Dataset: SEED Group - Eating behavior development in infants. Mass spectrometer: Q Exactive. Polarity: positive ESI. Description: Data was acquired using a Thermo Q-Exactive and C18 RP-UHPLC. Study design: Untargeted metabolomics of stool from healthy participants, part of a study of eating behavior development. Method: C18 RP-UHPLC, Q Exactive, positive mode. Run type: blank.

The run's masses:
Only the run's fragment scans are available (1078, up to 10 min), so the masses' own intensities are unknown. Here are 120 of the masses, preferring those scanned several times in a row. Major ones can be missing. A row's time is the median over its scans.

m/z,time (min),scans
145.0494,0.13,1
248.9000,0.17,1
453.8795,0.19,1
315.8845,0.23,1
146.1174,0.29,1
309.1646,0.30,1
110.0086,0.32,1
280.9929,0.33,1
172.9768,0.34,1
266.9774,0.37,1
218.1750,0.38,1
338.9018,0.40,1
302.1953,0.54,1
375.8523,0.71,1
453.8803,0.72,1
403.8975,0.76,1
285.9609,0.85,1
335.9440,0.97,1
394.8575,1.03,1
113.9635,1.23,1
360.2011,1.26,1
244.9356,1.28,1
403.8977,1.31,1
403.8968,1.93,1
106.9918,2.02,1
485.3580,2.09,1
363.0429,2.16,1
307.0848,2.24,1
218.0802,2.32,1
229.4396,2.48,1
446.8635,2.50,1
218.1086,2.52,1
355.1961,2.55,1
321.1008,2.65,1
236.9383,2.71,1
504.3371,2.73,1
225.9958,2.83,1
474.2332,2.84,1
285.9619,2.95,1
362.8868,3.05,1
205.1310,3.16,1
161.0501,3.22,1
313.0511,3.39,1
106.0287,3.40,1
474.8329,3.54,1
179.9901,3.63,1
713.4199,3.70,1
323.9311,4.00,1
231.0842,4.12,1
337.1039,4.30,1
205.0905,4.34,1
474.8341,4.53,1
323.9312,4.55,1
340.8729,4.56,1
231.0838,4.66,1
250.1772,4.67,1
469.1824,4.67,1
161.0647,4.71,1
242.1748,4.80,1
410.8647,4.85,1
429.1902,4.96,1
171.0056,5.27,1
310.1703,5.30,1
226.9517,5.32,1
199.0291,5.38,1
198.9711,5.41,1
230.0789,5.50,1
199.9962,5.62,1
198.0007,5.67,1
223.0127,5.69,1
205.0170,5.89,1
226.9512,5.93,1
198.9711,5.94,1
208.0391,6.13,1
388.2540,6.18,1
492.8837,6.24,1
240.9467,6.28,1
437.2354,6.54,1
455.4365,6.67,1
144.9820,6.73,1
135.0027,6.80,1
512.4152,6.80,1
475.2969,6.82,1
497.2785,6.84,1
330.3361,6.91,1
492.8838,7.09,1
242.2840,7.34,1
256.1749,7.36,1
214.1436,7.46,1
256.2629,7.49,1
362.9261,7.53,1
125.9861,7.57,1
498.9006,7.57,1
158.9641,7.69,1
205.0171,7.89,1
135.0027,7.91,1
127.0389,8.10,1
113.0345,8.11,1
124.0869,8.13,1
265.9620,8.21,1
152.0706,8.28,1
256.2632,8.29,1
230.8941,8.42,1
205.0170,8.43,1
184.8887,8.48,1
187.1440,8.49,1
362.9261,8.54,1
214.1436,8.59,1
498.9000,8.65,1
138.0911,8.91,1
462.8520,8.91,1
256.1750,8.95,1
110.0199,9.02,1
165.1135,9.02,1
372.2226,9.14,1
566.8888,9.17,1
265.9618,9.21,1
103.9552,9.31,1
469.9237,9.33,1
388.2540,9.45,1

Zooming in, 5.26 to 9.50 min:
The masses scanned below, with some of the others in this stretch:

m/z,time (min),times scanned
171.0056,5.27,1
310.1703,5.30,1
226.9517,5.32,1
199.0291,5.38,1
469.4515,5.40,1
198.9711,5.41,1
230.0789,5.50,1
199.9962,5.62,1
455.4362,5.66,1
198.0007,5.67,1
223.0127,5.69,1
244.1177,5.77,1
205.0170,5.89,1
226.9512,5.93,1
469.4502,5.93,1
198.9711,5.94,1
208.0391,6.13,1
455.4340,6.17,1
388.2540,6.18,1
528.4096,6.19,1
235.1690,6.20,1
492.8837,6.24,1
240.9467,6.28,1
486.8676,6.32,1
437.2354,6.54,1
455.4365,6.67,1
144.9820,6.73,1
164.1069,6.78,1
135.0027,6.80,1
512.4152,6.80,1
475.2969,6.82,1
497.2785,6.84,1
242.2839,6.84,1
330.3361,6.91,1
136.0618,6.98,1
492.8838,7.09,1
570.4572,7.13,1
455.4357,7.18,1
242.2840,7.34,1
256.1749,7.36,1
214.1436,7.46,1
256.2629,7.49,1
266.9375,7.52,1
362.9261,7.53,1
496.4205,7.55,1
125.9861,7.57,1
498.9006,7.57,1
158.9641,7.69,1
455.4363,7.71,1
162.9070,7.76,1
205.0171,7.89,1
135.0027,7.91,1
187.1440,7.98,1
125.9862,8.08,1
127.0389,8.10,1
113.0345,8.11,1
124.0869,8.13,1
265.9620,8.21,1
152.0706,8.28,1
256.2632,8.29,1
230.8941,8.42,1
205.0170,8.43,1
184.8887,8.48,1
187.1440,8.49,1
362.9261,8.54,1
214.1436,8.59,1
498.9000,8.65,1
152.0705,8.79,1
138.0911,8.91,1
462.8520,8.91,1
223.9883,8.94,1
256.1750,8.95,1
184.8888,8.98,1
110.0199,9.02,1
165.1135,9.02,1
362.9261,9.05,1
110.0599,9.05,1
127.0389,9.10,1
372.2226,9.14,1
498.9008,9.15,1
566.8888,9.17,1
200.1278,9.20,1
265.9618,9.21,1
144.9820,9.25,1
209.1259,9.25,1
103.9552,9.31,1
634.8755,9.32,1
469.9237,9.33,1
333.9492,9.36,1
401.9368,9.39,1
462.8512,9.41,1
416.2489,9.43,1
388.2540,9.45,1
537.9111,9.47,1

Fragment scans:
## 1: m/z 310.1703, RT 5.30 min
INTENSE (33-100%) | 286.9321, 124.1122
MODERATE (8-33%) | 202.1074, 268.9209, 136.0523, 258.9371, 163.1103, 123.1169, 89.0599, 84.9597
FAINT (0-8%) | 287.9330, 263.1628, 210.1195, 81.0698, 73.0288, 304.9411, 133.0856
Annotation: Small ions: 89.0599 C4H9O2+.

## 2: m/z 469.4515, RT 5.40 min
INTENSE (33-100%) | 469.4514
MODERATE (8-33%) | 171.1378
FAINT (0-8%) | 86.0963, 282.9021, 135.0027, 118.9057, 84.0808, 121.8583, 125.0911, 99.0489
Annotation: Small ions: 86.0963 C5H12N+, 84.0808 C5H10N+. Often a marker: 86.0963 (leucine or isoleucine immonium), 84.0808 (lysine or pipecolate immonium); isomers are possible.

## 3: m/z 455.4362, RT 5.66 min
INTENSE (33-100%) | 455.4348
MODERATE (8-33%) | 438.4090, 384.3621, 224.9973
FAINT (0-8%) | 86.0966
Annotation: The ion is C31H55N2+.
Peak assignments:
- m/z 86.0966 C5H12N+
- m/z 384.3621 C27H46N+
- m/z 438.4090 C31H52N+
- m/z 455.4348 precursor

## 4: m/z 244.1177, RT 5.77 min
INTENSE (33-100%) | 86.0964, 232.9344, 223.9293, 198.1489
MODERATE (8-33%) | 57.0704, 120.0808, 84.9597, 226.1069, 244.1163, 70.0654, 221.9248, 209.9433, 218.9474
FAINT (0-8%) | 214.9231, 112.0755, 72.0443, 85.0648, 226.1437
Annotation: Losses from the precursor: H2O to 226.1069. Small ions: 120.0808 C8H10N+, 86.0964 C5H12N+, 85.0648 C5H9O+, 72.0443 C3H6NO+, 70.0654 C4H8N+, 57.0704 C4H9+. Often a marker: 120.0808 (phenylalanine immonium), 86.0964 (leucine or isoleucine immonium); isomers are possible.

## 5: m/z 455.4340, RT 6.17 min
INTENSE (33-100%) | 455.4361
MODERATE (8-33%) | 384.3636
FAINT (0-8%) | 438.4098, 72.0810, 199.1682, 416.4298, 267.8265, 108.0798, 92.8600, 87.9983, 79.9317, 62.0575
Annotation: Ion formula probably C31H55N2+. A better scan would help confirm this.
Peak assignments:
- m/z 72.0810 C4H10N+
- m/z 108.0798 C7H10N+
- m/z 384.3636 C27H46N+
- m/z 438.4098 C31H52N+
- m/z 455.4361 precursor

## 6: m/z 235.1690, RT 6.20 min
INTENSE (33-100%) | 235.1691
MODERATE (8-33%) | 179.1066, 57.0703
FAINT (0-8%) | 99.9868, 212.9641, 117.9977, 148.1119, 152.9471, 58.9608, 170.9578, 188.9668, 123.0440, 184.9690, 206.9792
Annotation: C15H23O2+; most likely C15H22O2 as [M+H]+. No structure assigned.
Possible structures for C15H22O2 [M+H]+ (probability):
- 23% 3,5-Ditert-butyl-4-hydroxybenzaldehyde, CC(C)(C)c1cc(C=O)cc(C(C)(C)C)c1O
- 19% 3,5-Di-tert-butylsalicylaldehyde, CC(C)(C)c1cc(C=O)c(O)c(C(C)(C)C)c1
- 3% 3,5-Di-tert-butylbenzoic acid, CC(C)(C)c1cc(C(=O)O)cc(C(C)(C)C)c1
- 55% not listed
Peak assignments:
- m/z 57.0703 C4H9+
- m/z 123.0440 C7H7O2+
- m/z 179.1066 C11H15O2+
- m/z 235.1691 precursor

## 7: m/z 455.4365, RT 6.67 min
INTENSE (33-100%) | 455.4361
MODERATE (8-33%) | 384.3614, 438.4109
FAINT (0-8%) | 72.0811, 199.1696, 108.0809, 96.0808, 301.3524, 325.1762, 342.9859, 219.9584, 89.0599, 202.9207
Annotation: The ion is C31H55N2+.
Peak assignments:
- m/z 72.0811 C4H10N+
- m/z 96.0808 C6H10N+
- m/z 108.0809 C7H10N+
- m/z 384.3614 C27H46N+
- m/z 438.4109 C31H52N+
- m/z 455.4361 precursor

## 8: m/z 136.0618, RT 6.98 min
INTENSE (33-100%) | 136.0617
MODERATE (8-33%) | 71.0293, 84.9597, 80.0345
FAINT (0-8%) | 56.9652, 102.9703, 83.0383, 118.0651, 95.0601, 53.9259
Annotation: Small ions: 95.0601 C5H7N2+.

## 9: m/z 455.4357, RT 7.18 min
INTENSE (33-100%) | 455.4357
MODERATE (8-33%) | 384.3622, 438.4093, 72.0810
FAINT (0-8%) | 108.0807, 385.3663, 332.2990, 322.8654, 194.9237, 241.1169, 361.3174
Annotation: C31H55N2+; most likely C31H54N2 as [M+H]+. No structure assigned. Likely class: Steroids and steroid derivatives.
Possible structures for C31H54N2 [M+H]+ (probability):
- 16% CC(C)CCCC(C)C1CCC2C3CCC4=CC(=NCCCCN)CCC4(C)C3CCC12C (in silico)
- 84% not listed
Peak assignments:
- m/z 72.0810 C4H10N+
- m/z 108.0807 C7H10N+
- m/z 384.3622 C27H46N+
- m/z 438.4093 C31H52N+
- m/z 455.4357 precursor

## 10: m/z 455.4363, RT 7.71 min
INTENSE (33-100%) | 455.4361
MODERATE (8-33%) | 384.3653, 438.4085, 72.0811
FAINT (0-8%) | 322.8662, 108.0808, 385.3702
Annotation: C31H55N2+; most likely C31H54N2 as [M+H]+. No structure assigned. Likely class: Steroids and steroid derivatives.
Possible structures for C31H54N2 [M+H]+ (probability):
- 16% CC(C)CCCC(C)C1CCC2C3CCC4=CC(=NCCCCN)CCC4(C)C3CCC12C (in silico)
- 84% not listed
Peak assignments:
- m/z 72.0811 C4H10N+
- m/z 108.0808 C7H10N+
- m/z 438.4085 C31H52N+
- m/z 455.4361 precursor

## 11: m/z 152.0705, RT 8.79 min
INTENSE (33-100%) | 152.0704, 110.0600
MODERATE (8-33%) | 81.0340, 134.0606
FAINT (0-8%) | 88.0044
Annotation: [M+H]+ of C8H9NO2, probably Acetaminophen, CC(=O)Nc1ccc(O)cc1. Likely class: Phenols.
Possible structures for C8H9NO2 [M+H]+ (probability):
- 87% Acetaminophen, CC(=O)Nc1ccc(O)cc1
- 13% not listed
Peak assignments:
- m/z 81.0340 C5H5O+
- m/z 110.0600 C6H8NO+
- m/z 134.0606 C8H8NO+
- m/z 152.0704 precursor

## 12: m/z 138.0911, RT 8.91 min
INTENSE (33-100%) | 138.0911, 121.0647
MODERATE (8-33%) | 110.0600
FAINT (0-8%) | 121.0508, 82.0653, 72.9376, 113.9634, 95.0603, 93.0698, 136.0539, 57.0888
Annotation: C8H12NO+; most likely C8H11NO as [M+H]+. No structure assigned. A better scan would help confirm this.
Possible structures for C8H11NO [M+H]+ (probability):
- 25% Tyramine, NCCc1ccc(O)cc1
- 75% not listed
Peak assignments:
- m/z 82.0653 C5H8N+
- m/z 93.0698 C7H9+
- m/z 110.0600 C6H8NO+
- m/z 121.0647 C8H9O+
- m/z 138.0911 precursor

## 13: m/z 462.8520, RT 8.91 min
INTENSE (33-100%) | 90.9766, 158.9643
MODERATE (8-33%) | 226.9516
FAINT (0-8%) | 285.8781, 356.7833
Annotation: Probably not a sample metabolite as such: salt cluster ion, C4H8O10Cl2Na6K+.

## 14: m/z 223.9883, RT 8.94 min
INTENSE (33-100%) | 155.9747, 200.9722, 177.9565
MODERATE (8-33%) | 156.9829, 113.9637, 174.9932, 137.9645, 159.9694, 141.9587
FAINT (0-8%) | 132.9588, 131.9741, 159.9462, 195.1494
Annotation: Reads as inorganic or metal-containing ion.

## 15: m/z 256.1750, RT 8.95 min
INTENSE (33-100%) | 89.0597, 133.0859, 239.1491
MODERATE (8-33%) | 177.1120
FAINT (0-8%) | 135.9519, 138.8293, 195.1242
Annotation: Likely pentaethylene glycol, OCCOCCOCCOCCOCCO or a close isomer (C10H22O6, [M+NH4]+). Likely class: Organooxygen compounds.
Possible structures for C10H22O6 [M+NH4]+ (probability):
- 46% pentaethylene glycol, OCCOCCOCCOCCOCCO
- 54% not listed
Peak assignments:
- m/z 89.0597 C4H9O2+
- m/z 133.0859 C6H13O3+
- m/z 177.1120 C8H17O4+
- m/z 239.1491 C10H23O6+

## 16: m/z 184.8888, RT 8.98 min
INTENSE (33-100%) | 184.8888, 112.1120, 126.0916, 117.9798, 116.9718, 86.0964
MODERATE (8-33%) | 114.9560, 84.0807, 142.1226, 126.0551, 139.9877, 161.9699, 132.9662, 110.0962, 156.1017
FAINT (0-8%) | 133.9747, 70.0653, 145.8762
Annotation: Reads as inorganic or metal-containing ion. A better scan would help confirm this.

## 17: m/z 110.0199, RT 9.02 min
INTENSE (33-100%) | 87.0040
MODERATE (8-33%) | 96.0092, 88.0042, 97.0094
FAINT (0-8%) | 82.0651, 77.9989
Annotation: Reads as inorganic or metal-containing ion. A better scan would help confirm this.

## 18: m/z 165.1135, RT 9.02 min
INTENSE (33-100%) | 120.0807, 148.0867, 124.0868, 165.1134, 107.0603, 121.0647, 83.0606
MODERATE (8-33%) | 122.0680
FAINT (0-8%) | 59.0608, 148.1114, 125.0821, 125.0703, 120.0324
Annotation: The ion is C8H13N4+.
Peak assignments:
- m/z 59.0608 C2H7N2+
- m/z 83.0606 C4H7N2+
- m/z 107.0603 C6H7N2+
- m/z 124.0868 C6H10N3+
- m/z 125.0821 C5H9N4+
- m/z 148.0867 C8H10N3+
- m/z 165.1134 precursor

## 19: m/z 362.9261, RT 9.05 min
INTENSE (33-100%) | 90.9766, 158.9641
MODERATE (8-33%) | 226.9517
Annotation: Reads as salt cluster ion.

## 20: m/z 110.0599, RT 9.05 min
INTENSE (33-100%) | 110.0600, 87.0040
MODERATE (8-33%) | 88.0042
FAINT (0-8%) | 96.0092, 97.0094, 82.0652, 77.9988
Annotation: The ion is C6H8NO+. A better scan would help confirm this.

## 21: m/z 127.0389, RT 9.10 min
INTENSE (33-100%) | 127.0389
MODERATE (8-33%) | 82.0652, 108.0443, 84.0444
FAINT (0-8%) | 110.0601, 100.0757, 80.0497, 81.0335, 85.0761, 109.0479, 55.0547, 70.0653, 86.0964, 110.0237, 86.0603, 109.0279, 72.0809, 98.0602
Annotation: The ion is C6H7O3+.

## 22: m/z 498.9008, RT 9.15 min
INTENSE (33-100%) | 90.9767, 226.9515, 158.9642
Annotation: Reads as salt cluster ion.

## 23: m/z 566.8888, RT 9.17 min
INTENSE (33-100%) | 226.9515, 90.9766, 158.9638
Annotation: Reads as salt cluster ion.

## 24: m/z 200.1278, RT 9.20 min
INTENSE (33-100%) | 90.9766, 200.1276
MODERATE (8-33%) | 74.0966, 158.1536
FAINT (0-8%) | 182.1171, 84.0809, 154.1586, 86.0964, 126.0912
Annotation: Ion formula probably C10H18NO3+. Some main peaks are unassigned, so the spectrum may be mixed.

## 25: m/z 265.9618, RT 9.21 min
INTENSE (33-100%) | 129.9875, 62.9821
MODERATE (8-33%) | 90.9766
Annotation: Reads as inorganic or metal-containing ion.

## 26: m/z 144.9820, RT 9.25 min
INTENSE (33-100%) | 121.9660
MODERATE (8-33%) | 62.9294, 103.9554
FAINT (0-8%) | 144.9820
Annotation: Reads as inorganic or metal-containing ion.

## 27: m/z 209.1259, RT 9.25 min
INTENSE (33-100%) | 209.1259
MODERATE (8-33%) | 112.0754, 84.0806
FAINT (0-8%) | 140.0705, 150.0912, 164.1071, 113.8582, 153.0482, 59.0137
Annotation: C9H18N2NaO2+; most likely C9H18N2O2 as [M+Na]+. No structure assigned. This ion alone may not settle the call.
Peak assignments:
- m/z 59.0137 C2H3O2+
- m/z 84.0806 C5H10N+
- m/z 112.0754 C6H10NO+
- m/z 140.0705 C7H10NO2+
- m/z 150.0912 C9H12NO+
- m/z 209.1259 precursor

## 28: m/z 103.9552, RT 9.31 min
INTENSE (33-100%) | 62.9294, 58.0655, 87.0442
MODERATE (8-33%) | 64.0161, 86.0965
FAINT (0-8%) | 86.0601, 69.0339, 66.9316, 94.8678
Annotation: Unknown.

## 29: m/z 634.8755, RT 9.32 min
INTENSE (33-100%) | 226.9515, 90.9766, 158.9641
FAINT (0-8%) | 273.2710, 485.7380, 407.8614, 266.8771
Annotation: Reads as salt cluster ion.

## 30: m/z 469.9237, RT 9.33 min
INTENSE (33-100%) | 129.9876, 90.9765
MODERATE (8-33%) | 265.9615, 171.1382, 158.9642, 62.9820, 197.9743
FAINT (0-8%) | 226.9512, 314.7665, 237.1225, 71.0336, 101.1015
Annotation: Reads as inorganic or metal-containing ion.

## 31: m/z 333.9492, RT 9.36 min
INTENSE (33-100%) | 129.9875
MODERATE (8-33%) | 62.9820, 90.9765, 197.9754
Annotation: Reads as inorganic or metal-containing ion.

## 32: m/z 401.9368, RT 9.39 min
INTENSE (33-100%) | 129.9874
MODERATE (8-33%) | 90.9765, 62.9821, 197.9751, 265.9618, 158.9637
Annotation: Reads as inorganic or metal-containing ion.

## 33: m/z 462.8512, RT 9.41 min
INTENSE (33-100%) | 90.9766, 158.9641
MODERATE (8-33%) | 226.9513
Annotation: Probably not a sample metabolite as such: salt cluster ion, C4H8O10Cl2Na6K+.

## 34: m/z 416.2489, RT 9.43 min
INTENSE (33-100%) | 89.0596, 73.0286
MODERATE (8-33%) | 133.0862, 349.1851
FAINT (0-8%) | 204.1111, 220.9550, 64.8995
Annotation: C17H38NO10+; most likely C17H34O10 as [M+NH4]+. No structure assigned. Likely class: Carboxylic acids and derivatives.
Possible structures for C17H34O10 [M+NH4]+ (probability):
- 21% O=COCCOCCOCCOCCOCCOCCOCCOCCO (in silico)
- 79% not listed
Peak assignments:
- m/z 73.0286 C3H5O2+
- m/z 89.0596 C4H9O2+
- m/z 133.0862 C6H13O3+
- m/z 349.1851 C16H29O8+

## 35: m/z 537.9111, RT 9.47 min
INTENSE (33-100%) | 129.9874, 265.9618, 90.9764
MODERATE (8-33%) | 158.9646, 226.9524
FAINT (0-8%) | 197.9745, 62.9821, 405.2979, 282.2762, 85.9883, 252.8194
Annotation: Reads as inorganic or metal-containing ion.

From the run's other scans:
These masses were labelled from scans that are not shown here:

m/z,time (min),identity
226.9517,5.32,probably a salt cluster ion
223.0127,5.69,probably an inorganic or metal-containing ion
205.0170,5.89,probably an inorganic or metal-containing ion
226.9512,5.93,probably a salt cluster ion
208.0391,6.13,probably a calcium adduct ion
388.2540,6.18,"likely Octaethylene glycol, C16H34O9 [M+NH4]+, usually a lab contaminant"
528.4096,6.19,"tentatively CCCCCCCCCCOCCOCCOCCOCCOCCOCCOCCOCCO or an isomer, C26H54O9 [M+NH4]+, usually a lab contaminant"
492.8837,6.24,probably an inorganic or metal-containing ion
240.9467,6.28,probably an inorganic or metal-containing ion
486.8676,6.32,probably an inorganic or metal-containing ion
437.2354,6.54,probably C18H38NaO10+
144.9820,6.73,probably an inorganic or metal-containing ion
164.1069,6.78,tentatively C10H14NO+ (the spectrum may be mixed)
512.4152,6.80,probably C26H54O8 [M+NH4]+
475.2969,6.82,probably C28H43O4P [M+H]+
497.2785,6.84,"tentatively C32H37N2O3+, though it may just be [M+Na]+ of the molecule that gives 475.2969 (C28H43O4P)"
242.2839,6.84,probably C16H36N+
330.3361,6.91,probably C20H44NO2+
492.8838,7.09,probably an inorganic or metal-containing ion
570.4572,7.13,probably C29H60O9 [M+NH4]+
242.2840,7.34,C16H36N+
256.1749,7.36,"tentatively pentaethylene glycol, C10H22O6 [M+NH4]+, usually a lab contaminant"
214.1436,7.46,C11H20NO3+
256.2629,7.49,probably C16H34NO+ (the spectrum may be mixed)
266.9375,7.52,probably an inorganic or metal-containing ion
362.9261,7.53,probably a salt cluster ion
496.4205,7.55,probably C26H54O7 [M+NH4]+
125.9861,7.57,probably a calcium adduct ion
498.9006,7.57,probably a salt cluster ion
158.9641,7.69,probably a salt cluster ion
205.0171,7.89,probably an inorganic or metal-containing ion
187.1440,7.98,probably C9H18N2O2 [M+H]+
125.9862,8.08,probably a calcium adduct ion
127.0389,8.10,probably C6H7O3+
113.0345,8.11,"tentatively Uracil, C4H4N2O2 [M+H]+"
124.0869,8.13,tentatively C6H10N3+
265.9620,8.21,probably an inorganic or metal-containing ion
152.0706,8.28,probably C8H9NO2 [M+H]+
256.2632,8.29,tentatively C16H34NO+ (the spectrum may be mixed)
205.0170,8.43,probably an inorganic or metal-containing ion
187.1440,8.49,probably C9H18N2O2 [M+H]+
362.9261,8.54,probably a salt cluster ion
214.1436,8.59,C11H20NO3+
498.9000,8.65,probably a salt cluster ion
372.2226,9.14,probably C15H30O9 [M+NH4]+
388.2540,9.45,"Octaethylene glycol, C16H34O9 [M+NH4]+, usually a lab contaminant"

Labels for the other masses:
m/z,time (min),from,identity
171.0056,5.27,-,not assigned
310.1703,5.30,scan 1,not assigned
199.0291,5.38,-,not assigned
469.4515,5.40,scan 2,not assigned
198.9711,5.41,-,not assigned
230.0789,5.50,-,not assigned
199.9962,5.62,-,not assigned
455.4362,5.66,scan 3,C31H55N2+
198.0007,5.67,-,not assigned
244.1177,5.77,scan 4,not assigned
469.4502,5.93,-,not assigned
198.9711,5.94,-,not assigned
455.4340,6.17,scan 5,tentatively C31H55N2+
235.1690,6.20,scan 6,probably C15H22O2 [M+H]+
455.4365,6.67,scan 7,C31H55N2+
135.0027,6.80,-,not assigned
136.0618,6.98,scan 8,not assigned
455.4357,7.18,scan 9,probably C31H54N2 [M+H]+
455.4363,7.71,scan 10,probably C31H54N2 [M+H]+
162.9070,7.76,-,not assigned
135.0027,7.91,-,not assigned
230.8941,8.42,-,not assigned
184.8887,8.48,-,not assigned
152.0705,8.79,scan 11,"likely Acetaminophen, C8H9NO2 [M+H]+"
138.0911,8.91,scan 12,probably C8H11NO [M+H]+
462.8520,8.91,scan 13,probably a salt cluster ion
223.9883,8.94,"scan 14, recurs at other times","probably an inorganic or metal-containing ion (perhaps background, or a peak's tail)"
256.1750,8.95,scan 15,"likely pentaethylene glycol or an isomer, C10H22O6 [M+NH4]+, usually a lab contaminant"
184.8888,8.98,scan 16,probably an inorganic or metal-containing ion
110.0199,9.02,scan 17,probably an inorganic or metal-containing ion
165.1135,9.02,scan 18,C8H13N4+
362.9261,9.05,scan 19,probably a salt cluster ion
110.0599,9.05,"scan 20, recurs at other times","probably C6H8NO+ (perhaps background, or a peak's tail)"
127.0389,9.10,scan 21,probably C6H7O3+
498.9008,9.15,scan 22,probably a salt cluster ion
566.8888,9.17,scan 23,probably a salt cluster ion
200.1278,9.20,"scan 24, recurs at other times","tentatively C10H18NO3+ (the spectrum may be mixed) (perhaps background, or a peak's tail)"
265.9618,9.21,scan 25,probably an inorganic or metal-containing ion
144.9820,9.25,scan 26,probably an inorganic or metal-containing ion
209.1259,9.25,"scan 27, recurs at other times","probably C9H18N2O2 [M+Na]+ (perhaps background, or a peak's tail)"
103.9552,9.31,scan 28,not assigned
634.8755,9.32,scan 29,probably a salt cluster ion
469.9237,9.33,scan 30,probably an inorganic or metal-containing ion
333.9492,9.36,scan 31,probably an inorganic or metal-containing ion
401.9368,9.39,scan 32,probably an inorganic or metal-containing ion
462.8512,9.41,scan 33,probably a salt cluster ion
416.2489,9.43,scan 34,probably C17H34O10 [M+NH4]+
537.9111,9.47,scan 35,probably an inorganic or metal-containing ion